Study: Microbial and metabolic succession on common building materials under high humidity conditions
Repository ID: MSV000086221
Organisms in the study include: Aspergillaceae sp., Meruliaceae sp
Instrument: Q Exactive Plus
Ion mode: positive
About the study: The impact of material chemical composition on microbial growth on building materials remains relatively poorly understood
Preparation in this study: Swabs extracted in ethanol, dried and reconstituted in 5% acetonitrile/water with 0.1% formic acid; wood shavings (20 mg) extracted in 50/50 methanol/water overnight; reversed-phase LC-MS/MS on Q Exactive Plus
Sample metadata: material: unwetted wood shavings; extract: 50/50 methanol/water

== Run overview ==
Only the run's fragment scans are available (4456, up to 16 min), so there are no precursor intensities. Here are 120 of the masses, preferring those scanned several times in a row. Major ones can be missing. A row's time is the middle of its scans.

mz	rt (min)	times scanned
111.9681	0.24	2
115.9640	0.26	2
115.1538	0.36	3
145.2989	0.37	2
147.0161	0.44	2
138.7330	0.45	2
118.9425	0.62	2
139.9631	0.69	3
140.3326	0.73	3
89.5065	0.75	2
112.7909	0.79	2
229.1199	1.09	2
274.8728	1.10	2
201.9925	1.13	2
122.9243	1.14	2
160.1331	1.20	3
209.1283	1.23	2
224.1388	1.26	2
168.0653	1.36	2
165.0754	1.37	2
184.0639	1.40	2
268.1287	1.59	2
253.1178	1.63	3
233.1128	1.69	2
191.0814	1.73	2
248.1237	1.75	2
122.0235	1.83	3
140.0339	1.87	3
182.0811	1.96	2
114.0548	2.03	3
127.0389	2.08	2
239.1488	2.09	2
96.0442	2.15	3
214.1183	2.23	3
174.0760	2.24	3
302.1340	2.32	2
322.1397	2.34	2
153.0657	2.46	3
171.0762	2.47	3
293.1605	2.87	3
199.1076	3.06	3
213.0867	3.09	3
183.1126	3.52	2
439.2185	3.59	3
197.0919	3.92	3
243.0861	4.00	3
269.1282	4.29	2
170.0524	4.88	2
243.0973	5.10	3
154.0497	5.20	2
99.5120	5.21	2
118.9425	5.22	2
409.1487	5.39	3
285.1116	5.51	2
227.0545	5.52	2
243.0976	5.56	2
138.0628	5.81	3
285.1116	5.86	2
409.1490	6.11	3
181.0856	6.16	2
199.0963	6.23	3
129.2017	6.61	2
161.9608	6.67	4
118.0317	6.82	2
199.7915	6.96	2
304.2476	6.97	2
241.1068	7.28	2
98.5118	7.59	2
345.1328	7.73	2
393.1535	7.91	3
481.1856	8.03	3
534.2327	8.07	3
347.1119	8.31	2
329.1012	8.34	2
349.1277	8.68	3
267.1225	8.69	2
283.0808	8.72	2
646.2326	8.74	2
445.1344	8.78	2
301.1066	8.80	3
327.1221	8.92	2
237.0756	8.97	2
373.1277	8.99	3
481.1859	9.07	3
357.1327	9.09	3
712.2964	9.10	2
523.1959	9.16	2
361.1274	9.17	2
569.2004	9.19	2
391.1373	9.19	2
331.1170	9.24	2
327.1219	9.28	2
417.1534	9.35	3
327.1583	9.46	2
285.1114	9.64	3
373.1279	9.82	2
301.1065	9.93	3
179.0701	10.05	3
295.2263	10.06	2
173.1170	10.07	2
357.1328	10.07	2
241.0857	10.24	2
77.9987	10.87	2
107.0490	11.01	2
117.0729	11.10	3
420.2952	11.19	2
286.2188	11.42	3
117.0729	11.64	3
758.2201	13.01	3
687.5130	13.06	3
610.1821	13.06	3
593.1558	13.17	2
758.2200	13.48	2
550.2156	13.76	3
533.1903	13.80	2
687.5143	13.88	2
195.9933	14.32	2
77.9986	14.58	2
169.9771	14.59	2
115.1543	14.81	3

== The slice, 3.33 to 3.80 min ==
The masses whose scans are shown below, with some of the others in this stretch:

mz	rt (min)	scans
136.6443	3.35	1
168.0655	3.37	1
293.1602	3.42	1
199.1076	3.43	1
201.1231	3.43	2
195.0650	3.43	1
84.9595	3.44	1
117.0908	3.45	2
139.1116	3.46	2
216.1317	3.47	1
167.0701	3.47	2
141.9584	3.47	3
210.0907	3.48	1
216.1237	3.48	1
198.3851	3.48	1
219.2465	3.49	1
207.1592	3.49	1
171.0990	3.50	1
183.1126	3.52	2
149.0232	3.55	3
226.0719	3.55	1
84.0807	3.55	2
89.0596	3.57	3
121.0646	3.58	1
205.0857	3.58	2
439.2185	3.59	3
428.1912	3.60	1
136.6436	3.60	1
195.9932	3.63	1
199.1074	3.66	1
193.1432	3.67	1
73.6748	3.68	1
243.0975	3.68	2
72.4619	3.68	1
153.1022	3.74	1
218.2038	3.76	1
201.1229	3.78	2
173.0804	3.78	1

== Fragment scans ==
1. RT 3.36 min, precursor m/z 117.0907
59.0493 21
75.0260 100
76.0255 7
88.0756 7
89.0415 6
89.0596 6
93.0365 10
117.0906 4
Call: Ion formula C6H13O2+; adduct and structure open. A better scan would help confirm this. Much of the strong signal is not assigned to this ion.

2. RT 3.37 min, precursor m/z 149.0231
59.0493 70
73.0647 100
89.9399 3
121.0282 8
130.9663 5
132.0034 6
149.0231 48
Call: Tentative composition C8H5O3+. May be an in-source fragment. Much of the strong signal is not assigned to this ion.

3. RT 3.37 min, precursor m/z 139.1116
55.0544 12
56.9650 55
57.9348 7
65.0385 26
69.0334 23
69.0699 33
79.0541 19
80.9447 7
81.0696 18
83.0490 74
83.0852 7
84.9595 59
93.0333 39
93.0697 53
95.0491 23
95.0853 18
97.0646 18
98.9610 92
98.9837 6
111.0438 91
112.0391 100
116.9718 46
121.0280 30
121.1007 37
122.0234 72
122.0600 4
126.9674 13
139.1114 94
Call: Ion formula C9H15O+; adduct and structure open. Much of the strong signal is not assigned to this ion.

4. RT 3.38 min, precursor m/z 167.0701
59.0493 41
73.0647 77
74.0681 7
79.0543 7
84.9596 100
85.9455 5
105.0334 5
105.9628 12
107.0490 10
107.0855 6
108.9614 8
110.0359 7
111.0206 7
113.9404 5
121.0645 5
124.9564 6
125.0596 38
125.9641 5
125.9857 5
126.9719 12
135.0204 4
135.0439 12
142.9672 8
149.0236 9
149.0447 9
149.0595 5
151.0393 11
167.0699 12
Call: C9H11O3+; most likely C9H10O3 as [M+H]+. No structure assigned.

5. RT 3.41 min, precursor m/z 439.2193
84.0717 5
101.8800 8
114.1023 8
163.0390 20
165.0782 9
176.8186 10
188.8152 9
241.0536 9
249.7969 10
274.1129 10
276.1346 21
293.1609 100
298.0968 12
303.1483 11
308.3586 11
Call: C20H31N4O7+; most likely C20H30N4O7 as [M+H]+. No structure assigned. A better scan would help confirm this.
Annotated peaks: 114.1023: C5H12N3+; 163.0390: C9H7O3+; 276.1346: C14H18N3O3+ (loss of C6H13NO4); 293.1609: C14H21N4O3+ (loss of C6H10O4)

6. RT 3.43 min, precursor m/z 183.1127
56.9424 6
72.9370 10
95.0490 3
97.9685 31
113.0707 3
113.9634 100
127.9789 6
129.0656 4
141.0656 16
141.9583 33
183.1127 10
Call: Mass differences fit C3H6 to 141.0656. Small ions: 141.0656 C6H9N2O2+.

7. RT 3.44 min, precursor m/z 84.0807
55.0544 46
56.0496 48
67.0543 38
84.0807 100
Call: C5H10N+; most likely C5H9N as [M+H]+. No structure assigned.
Annotated peaks: 55.0544: C4H7+ (loss of CH3N); 56.0496: C3H6N+ (loss of C2H4); 67.0543: C5H7+ (loss of NH3); 84.0807: C5H10N+ (precursor)
Candidates for C5H9N [M+H]+, with the chance of each: 1,2,3,6-Tetrahydropyridine, C1=CCNCC1, p=0.13; 2-methyl-1-pyrroline, CC1=NCCC1, p=0.03; other, p=0.84

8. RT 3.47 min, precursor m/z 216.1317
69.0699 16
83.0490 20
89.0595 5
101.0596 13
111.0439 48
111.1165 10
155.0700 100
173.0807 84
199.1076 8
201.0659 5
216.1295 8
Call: Small ions: 89.0595 C4H9O2+.

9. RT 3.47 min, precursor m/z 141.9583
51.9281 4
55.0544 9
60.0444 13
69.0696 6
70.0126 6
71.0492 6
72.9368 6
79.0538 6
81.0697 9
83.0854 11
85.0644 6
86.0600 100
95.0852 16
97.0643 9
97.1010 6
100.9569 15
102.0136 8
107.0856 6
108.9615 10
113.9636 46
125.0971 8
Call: Likely iron adduct ion: FeC3H4NO2+. A better scan would help confirm this.

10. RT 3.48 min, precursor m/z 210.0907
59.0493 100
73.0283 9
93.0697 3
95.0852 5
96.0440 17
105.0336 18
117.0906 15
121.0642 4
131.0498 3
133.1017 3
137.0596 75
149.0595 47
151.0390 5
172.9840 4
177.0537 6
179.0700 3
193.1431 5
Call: Small ions: 73.0283 C3H5O2+, 59.0493 C3H7O+.

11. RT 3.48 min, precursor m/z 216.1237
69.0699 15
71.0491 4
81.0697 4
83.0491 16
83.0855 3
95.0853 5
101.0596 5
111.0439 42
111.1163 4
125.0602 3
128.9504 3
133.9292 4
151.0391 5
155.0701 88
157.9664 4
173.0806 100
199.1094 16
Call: C10H18NO4+; most likely C10H14O4 as [M+NH4]+. No structure assigned.
Annotated peaks: 69.0699: C5H9+ (loss of C5H9NO4); 81.0697: C6H9+ (loss of C4H9NO4); 83.0491: C5H7O+ (loss of C5H11NO3); 95.0853: C7H11+ (loss of C3H7NO4); 101.0596: C5H9O2+ (loss of C5H9NO2); 111.0439: C6H7O2+ (loss of C4H11NO2); 111.1163: C8H15+ (loss of C2H3NO4); 155.0701: C8H11O3+ (loss of C2H7NO); 173.0806: C8H13O4+ (loss of C2H5N)
Candidates for C10H14O4 [M+NH4]+, with the chance of each: bis(ethenyl) hexanedioate, C=COC(=O)CCCCC(=O)OC=C, p=0.31; other, p=0.69

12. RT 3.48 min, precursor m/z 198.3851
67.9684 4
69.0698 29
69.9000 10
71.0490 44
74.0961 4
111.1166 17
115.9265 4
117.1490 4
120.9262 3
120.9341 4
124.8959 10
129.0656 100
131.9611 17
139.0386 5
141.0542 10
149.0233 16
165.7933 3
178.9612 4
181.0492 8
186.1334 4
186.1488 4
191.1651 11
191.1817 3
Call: Not annotated.

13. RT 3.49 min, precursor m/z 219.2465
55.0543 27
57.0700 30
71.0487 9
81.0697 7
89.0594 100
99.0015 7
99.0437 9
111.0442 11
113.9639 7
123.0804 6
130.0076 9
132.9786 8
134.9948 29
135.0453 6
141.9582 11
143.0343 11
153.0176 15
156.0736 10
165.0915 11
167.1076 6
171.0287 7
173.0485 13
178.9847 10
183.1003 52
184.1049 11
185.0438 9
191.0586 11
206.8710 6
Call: No annotation.

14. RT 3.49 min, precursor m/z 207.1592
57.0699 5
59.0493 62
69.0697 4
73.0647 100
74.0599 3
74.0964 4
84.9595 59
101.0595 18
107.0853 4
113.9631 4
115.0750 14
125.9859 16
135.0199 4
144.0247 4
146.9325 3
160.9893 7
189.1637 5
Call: Tentative composition C10H23O4+. The call may need more than this one scan.
Annotated peaks: 57.0699: C4H9+ (loss of C6H14O4); 59.0493: C3H7O+ (loss of C7H16O3); 69.0697: C5H9+; 73.0647: C4H9O+ (loss of C6H14O3); 101.0595: C5H9O2+
Candidates for C10H22O4 [M+H]+, with the chance of each: COCC(C)OCC(C)OCC(C)O, p=0.25; 2-[2-(2-methoxypropoxy)propoxy]propan-1-ol, COC(C)COC(C)COC(C)CO, p=0.03; other, p=0.72

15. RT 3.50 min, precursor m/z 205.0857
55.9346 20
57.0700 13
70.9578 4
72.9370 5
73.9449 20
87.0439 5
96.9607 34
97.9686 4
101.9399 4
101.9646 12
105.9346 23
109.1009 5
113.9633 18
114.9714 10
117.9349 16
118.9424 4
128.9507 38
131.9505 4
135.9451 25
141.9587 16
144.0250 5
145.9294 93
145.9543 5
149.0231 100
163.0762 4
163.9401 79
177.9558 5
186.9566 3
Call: [M+H-H2O]+ of C12H14O4; a weak lead is Monobutyl phthalate, CCCCOC(=O)c1ccccc1C(=O)O or something close to it. Much of the strong signal is not assigned to this ion.

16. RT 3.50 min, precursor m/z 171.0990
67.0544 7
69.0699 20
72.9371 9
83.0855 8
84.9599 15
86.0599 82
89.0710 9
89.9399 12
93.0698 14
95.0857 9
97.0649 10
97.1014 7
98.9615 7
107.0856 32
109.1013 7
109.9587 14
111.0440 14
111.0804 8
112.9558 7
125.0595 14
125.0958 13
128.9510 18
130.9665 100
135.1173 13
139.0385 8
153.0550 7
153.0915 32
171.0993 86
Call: Ion formula C7H16NaO3+; adduct and structure open. This ion alone may not settle the call. Much of the strong signal is not assigned to this ion.

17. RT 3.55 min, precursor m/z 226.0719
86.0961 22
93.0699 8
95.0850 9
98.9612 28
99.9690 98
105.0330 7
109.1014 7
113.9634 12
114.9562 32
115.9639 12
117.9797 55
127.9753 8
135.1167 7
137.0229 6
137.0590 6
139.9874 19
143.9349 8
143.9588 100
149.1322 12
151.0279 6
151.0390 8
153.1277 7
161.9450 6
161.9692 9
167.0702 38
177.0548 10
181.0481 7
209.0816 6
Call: Small ions: 95.0850 C7H11+, 93.0699 C7H9+, 86.0961 C5H12N+. Possible markers: 86.0961 (leucine or isoleucine immonium).

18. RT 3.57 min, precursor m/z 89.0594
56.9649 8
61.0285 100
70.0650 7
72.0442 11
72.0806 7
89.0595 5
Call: Ion formula C4H9O2+; adduct and structure open. May be an in-source fragment.
Annotated peaks: 61.0285: C2H5O2+ (loss of C2H4); 89.0595: C4H9O2+ (precursor)

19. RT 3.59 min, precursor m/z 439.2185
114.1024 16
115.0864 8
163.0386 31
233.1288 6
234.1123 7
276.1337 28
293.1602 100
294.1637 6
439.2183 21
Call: C20H31N4O7+; most likely C20H30N4O7 as [M+H]+. No structure assigned. Class: Cinnamic acids and derivatives.
Annotated peaks: 114.1024: C5H12N3+; 115.0864: C5H11N2O+; 163.0386: C9H7O3+; 233.1288: C13H17N2O2+; 234.1123: C13H16NO3+; 276.1337: C14H18N3O3+ (loss of C6H13NO4); 293.1602: C14H21N4O3+ (loss of C6H10O4); 439.2183: C20H31N4O7+ (precursor)

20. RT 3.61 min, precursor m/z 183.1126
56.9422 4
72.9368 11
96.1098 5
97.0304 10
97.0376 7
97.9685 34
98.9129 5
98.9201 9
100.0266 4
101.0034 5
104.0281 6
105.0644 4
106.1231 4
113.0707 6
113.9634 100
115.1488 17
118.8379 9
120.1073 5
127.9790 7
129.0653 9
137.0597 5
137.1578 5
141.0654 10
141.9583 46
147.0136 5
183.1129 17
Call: Ion formula C9H15N2O2+; adduct and structure open. This ion alone may not settle the call. Much of the strong signal is not assigned to this ion.

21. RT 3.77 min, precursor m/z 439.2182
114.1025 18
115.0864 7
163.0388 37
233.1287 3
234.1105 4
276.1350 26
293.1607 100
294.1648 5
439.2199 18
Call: C20H31N4O7+; most likely C20H30N4O7 as [M+H]+. No structure assigned. Class: Cinnamic acids and derivatives.
Annotated peaks: 114.1025: C5H12N3+; 115.0864: C5H11N2O+; 163.0388: C9H7O3+; 293.1607: C14H21N4O3+ (loss of C6H10O4); 439.2199: C20H31N4O7+ (precursor)

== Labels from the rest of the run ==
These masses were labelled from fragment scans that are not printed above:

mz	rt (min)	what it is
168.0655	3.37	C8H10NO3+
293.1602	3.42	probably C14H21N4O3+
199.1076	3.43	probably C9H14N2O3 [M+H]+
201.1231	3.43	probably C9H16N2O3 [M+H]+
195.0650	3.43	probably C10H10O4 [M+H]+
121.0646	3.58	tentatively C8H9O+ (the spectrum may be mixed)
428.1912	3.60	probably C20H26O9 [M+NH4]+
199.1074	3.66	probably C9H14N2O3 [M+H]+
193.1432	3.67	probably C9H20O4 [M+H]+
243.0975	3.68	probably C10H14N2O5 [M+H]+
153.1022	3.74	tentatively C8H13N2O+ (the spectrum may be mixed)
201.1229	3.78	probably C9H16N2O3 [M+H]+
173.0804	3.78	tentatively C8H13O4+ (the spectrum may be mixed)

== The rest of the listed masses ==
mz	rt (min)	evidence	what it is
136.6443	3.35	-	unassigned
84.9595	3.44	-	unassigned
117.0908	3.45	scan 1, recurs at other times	probably C6H13O2+ (the spectrum may be mixed) (perhaps background, or a peak's tail)
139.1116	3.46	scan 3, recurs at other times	probably C9H15O+ (the spectrum may be mixed) (perhaps background, or a peak's tail)
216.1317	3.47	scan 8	unassigned
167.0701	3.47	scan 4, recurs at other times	probably C9H10O3 [M+H]+ (perhaps background, or a peak's tail)
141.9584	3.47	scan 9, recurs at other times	probably an iron adduct ion (perhaps background, or a peak's tail)
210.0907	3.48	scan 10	unassigned
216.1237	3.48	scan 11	probably C10H14O4 [M+NH4]+
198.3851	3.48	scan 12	unassigned
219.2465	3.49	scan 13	unassigned
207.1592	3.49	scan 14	tentatively C10H23O4+
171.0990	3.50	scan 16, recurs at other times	probably C7H16NaO3+ (the spectrum may be mixed) (perhaps background, or a peak's tail)
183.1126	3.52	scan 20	probably C9H15N2O2+ (the spectrum may be mixed)
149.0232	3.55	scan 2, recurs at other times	tentatively C8H5O3+ (the spectrum may be mixed) (perhaps background, or a peak's tail)
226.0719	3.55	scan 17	unassigned
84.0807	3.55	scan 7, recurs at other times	probably C5H9N [M+H]+ (perhaps background, or a peak's tail)
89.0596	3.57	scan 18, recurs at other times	C4H9O2+ (perhaps background, or a peak's tail)
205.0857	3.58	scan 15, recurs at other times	tentatively Monobutyl phthalate or an isomer, C12H14O4 [M+H-H2O]+ (the spectrum may be mixed), usually a lab contaminant (perhaps background, or a peak's tail)
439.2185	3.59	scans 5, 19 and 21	probably C20H30N4O7 [M+H]+
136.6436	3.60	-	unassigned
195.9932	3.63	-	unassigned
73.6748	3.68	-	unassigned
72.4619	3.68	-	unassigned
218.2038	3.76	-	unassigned